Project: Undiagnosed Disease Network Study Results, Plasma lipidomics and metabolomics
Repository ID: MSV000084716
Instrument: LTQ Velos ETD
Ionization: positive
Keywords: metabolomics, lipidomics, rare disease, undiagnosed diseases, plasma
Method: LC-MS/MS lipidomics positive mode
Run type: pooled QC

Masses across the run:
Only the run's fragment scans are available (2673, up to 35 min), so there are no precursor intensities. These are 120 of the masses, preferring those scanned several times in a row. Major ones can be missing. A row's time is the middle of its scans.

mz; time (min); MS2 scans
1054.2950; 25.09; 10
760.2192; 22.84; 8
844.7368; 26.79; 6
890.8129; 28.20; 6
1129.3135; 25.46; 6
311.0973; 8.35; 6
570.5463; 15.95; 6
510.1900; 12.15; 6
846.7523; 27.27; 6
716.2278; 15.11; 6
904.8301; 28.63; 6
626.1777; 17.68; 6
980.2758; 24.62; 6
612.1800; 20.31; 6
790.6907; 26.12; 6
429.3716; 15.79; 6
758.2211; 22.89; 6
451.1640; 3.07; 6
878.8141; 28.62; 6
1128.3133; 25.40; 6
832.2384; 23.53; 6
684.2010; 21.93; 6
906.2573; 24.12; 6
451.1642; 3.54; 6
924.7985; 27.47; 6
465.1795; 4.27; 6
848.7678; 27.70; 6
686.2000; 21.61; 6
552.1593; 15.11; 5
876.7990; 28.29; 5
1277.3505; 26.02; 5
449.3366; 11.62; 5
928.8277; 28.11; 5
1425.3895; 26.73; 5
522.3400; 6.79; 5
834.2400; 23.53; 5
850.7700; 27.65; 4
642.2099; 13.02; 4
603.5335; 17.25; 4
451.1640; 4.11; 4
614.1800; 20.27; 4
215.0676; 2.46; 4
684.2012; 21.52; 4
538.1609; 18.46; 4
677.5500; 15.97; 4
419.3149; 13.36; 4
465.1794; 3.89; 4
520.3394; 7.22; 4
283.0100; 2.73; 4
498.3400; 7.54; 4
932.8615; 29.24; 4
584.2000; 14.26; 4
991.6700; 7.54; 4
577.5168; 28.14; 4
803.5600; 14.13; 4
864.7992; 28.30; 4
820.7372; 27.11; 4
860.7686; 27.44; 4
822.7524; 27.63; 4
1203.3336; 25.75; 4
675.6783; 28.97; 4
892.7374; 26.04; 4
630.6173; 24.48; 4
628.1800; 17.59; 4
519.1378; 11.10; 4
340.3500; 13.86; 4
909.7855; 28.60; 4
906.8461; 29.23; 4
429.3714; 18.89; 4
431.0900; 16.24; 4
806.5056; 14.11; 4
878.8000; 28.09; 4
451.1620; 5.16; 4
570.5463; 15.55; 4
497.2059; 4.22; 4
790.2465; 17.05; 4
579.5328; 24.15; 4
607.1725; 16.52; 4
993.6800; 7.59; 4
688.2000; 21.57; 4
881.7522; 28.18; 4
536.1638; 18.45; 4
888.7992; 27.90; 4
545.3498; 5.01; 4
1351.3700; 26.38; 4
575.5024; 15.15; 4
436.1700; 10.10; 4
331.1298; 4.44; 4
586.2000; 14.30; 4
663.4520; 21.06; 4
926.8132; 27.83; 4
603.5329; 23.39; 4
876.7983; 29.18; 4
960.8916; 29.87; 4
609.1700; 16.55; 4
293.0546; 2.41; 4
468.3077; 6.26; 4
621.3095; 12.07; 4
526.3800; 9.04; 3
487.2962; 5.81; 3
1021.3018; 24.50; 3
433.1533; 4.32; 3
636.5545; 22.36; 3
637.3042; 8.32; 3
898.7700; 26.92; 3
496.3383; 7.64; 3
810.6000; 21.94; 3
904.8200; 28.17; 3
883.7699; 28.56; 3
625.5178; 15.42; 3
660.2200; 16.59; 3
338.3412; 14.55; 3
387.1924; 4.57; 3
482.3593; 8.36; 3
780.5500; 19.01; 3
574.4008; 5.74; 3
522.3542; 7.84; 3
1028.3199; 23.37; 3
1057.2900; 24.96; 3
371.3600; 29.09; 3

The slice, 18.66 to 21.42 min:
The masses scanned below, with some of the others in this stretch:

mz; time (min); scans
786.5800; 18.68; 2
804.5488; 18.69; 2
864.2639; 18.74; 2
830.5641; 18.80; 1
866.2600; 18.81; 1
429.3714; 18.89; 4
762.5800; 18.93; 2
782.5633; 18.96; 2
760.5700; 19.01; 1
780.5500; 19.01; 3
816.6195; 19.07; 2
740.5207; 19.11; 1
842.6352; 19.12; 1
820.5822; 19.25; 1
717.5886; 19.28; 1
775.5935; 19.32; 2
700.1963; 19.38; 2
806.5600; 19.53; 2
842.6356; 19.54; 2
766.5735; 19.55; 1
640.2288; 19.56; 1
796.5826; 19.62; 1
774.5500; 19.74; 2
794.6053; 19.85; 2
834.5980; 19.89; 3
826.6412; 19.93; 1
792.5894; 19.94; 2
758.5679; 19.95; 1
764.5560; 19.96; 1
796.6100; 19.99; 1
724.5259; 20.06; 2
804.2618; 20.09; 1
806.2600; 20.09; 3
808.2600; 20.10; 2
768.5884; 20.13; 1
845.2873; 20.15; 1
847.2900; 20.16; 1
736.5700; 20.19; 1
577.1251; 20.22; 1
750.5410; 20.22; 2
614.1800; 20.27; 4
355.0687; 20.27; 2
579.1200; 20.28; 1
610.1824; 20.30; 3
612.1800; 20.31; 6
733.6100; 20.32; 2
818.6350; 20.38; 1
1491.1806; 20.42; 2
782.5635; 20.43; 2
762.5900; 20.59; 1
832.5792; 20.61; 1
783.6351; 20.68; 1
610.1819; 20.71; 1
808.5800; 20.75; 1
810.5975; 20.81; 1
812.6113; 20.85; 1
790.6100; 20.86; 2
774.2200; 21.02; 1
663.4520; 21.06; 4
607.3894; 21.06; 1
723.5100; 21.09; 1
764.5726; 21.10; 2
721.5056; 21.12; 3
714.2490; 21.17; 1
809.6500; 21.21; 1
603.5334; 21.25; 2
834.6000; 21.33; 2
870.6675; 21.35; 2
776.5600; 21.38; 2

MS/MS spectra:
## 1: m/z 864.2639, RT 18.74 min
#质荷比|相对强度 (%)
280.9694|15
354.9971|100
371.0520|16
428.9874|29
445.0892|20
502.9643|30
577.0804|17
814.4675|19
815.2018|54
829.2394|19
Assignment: Reads as siloxane background ion. A better scan would help confirm this.

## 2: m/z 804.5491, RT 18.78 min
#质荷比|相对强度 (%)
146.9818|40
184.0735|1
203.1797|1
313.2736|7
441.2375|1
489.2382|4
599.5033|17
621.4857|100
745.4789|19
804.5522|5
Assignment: Likely formula C44H80NO8P ([M+Na]+, ion C44H80NNaO8P+). Likely class: Glycerophospholipids.

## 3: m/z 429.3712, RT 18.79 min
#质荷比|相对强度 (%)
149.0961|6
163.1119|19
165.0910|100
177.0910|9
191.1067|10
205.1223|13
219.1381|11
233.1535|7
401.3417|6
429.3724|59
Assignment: Ion formula C29H49O2+; adduct and structure open. Likely class: Prenol lipids.

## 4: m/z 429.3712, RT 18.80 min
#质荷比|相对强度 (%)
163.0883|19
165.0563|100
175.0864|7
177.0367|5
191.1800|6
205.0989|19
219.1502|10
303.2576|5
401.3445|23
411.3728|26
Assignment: Ion formula C29H49O2+; adduct and structure open. A better scan would help confirm this. Much of the strong signal is not assigned to this ion.

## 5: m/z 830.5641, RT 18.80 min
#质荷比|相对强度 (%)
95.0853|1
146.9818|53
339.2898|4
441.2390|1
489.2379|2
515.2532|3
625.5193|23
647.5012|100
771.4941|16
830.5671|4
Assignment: Neutral losses: C3H9N to 771.4941. Likely formula C46H82NO8P ([M+Na]+, ion C46H82NNaO8P+). Likely class: Glycerophospholipids.

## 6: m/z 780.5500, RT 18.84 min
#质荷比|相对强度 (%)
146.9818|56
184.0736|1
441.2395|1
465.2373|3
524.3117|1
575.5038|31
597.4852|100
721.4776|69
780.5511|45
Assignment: Neutral losses: C3H9N to 721.4776. Likely formula C42H80NO8P ([M+Na]+, ion C42H80NNaO8P+). Likely class: Glycerophospholipids.

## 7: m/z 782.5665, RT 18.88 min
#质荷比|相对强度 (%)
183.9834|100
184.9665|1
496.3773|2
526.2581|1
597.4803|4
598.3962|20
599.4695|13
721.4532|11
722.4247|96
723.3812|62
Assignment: Ion formula probably C44H81NO8P+. Much of the strong signal is not assigned to this ion.

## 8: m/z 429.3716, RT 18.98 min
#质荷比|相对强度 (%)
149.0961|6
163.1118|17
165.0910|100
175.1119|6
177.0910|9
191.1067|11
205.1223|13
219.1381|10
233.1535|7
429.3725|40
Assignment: Ion formula C29H49O2+; adduct and structure open. Likely class: Prenol lipids.

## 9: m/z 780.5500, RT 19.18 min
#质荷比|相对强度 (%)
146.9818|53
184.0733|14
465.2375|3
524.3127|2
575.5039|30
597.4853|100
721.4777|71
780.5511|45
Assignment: Neutral losses: C3H9N to 721.4777. Likely formula C42H80NO8P ([M+Na]+, ion C42H80NNaO8P+). Likely class: Glycerophospholipids.

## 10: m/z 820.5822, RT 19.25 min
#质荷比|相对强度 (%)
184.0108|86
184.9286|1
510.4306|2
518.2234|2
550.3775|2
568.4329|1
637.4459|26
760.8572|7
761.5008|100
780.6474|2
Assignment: Ion formula probably C47H83NO8P+. A better scan would help confirm this.

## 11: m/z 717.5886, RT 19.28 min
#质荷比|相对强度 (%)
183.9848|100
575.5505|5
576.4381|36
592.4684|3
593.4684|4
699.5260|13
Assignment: Ion formula probably C40H82N2O6P+. A better scan would help confirm this. Much of the strong signal is not assigned to this ion.

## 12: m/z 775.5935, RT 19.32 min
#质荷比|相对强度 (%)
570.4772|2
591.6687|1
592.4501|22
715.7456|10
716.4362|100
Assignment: Ion formula probably C42H84N2O8P+. A better scan would help confirm this. Much of the strong signal is not assigned to this ion.

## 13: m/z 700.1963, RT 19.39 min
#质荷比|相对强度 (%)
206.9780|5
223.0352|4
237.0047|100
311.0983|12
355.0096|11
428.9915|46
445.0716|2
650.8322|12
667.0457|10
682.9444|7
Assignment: Reads as siloxane background ion. A better scan would help confirm this.

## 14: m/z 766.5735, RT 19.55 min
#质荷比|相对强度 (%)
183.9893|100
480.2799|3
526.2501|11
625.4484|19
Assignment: Ion formula probably C44H81NO7P+. A better scan would help confirm this.

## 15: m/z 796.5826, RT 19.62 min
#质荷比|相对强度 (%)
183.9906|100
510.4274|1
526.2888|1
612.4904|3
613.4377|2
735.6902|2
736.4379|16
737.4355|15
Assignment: Ion formula probably C45H83NO8P+. A better scan would help confirm this.

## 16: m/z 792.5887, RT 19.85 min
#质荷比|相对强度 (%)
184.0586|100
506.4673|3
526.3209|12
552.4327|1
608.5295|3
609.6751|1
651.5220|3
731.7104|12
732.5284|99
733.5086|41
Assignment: Ion formula probably C46H83NO7P+. A better scan would help confirm this.

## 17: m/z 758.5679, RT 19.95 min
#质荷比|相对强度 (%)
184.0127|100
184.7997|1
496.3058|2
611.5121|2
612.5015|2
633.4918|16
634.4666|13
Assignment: Ion formula C42H81NO8P+; adduct and structure open. Likely class: Glycerophospholipids. A better scan would help confirm this.

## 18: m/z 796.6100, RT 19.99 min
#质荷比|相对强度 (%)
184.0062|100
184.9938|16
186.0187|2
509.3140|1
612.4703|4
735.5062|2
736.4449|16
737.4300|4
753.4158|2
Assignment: Ion formula probably C46H85NO7P+. What was isolated is the M+2 isotope of that ion.

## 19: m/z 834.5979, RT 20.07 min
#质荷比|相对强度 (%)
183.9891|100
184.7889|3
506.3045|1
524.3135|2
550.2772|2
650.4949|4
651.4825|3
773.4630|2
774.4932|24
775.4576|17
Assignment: Ion formula probably C48H85NO8P+. A better scan would help confirm this.

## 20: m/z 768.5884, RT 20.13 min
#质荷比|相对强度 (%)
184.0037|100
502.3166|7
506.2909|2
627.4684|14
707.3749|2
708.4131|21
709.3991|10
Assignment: A weak lead: PC 36:2, C44H84NO8P, [M+H-H2O]+.

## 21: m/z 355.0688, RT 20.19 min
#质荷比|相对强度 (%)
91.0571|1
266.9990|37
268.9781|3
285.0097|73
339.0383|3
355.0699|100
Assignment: Reads as siloxane background ion.

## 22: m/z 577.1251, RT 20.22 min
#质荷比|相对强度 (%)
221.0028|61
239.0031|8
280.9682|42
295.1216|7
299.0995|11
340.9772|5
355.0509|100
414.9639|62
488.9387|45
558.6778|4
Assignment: Reads as siloxane background ion. A better scan would help confirm this.

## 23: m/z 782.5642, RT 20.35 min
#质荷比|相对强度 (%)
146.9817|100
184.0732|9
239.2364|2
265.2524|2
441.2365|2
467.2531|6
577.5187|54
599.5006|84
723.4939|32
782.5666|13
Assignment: Lipid PC 34:1 (C42H82NO8P, [M+Na]+); chains and positions are not fixed.

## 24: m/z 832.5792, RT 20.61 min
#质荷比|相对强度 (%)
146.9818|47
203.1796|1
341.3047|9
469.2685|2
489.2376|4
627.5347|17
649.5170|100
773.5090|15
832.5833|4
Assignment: Neutral losses: C3H9N to 773.5090. A weak lead: PC 38:4, C46H84NO8P, [M+Na]+.

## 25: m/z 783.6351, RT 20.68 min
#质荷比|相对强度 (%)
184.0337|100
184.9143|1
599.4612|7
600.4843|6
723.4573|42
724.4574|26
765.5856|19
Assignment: Ion formula C45H88N2O6P+; adduct and structure open. A better scan would help confirm this. Much of the strong signal is not assigned to this ion.

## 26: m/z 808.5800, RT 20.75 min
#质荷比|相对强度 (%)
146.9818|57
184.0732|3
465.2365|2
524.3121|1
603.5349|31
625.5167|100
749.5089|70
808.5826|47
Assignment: Neutral losses: C3H9N to 749.5089. Ion formula probably C44H84NNaO8P+. Likely class: Glycerophospholipids.

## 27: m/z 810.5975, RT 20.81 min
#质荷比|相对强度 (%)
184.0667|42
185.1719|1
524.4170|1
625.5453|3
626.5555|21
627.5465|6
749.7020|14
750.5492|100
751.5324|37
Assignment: Ion formula probably C46H85NO8P+.

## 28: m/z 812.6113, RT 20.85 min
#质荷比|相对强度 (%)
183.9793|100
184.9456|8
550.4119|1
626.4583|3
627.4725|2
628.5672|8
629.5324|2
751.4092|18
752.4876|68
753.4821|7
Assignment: Ion formula probably C46H87NO8P+. A better scan would help confirm this.

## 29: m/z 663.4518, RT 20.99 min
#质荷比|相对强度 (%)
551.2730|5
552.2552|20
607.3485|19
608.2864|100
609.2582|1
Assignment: Ion formula C42H64O4P+; adduct and structure open. A better scan would help confirm this. Much of the strong signal is not assigned to this ion.

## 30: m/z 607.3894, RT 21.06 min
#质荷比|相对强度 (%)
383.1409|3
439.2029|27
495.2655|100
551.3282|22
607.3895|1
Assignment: Neutral losses: C4H8 to 551.3282. Likely formula C38H55O4P ([M+H]+, ion C38H56O4P+). Likely class: Organic phosphoric acids and derivatives.
Candidates for C38H55O4P [M+H]+, with the chance of each:
- CC(C)(C)c1ccc(OP(=O)(Oc2ccc(C(C)(C)C)cc2C(C)(C)C)Oc2ccc(C(C)(C)C)cc2C(C)(C)C)cc1 (in silico): 0.16
- (2-tert-butylphenyl) bis(2,4-ditert-butylphenyl) phosphate, CC(C)(C)c1ccc(OP(=O)(Oc2ccccc2C(C)(C)C)Oc2ccc(C(C)(C)C)cc2C(C)(C)C)c(C(C)(C)C)c1: 0.04
- not listed: 0.80

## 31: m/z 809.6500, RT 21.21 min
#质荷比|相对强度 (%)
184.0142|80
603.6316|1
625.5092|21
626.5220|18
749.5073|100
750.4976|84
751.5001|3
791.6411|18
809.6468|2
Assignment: Neutral losses: H2O to 791.6411. Ion formula probably C47H90N2O6P+. A better scan would help confirm this. Much of the strong signal is not assigned to this ion.

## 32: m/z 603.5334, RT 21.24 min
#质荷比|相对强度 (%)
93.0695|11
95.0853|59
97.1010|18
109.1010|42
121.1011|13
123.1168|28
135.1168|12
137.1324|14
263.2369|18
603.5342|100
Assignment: Likely formula C39H72O5 ([M+H-H2O]+, ion C39H71O4+). Likely class: Glycerolipids.

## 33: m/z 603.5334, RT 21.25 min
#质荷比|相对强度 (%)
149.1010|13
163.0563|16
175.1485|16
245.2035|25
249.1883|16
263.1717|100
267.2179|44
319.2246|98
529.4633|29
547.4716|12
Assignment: Neutral losses: C4H8 to 547.4716. Ion formula probably C39H71O4+. Much of the strong signal is not assigned to this ion.

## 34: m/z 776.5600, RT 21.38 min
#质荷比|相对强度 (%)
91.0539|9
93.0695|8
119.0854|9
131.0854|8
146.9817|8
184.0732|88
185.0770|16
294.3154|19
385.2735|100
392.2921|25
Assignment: Ion formula C45H79NO7P+; adduct and structure open. Likely class: Glycerophospholipids.

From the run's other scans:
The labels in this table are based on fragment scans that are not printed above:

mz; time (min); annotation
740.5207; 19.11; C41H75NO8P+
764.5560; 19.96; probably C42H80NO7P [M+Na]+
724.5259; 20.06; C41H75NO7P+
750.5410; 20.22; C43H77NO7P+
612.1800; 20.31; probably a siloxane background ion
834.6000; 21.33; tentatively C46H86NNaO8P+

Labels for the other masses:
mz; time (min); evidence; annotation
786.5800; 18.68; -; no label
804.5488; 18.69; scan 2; probably C44H80NO8P [M+Na]+
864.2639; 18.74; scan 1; probably a siloxane background ion
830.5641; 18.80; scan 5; probably C46H82NO8P [M+Na]+
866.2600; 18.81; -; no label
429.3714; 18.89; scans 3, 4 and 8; C29H49O2+
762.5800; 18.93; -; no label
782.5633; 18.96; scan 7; tentatively C44H81NO8P+ (the spectrum may be mixed)
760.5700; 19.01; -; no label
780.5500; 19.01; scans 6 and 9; probably C42H80NO8P [M+Na]+
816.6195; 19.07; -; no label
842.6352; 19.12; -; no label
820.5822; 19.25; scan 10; tentatively C47H83NO8P+
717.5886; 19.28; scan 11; tentatively C40H82N2O6P+ (the spectrum may be mixed)
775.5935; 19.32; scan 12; tentatively C42H84N2O8P+ (the spectrum may be mixed)
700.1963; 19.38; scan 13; probably a siloxane background ion
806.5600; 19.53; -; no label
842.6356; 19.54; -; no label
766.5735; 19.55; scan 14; tentatively C44H81NO7P+
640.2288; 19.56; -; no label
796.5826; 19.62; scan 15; tentatively C45H83NO8P+
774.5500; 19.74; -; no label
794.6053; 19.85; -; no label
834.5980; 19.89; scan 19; tentatively C48H85NO8P+
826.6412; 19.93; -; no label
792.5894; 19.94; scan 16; tentatively C46H83NO7P+
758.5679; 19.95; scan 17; probably C42H81NO8P+
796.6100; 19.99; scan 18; perhaps an isotope peak of C46H85NO7P+
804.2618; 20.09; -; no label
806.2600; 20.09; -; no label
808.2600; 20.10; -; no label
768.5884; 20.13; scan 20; tentatively PC 36:2, C44H84NO8P [M+H-H2O]+
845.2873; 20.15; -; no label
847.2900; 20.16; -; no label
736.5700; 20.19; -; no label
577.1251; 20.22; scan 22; probably a siloxane background ion
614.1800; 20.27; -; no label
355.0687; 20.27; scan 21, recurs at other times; probably a siloxane background ion (perhaps background, or a peak's tail)
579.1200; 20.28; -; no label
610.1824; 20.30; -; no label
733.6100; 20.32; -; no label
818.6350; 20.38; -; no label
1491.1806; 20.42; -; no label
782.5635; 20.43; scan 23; PC 34:1, C42H82NO8P [M+Na]+
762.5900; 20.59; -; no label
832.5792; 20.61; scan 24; tentatively PC 38:4, C46H84NO8P [M+Na]+
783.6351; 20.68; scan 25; probably C45H88N2O6P+ (the spectrum may be mixed)
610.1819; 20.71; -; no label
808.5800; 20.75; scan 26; tentatively C44H84NNaO8P+
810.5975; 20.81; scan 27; tentatively C46H85NO8P+
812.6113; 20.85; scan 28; tentatively C46H87NO8P+
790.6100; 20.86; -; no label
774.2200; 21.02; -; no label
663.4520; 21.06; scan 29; probably C42H64O4P+ (the spectrum may be mixed)
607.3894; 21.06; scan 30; probably C38H55O4P [M+H]+
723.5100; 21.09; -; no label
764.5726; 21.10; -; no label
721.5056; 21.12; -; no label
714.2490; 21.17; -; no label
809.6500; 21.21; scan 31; tentatively C47H90N2O6P+ (the spectrum may be mixed)
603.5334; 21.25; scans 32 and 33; probably C39H72O5 [M+H-H2O]+
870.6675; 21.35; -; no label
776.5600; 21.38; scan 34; C45H79NO7P+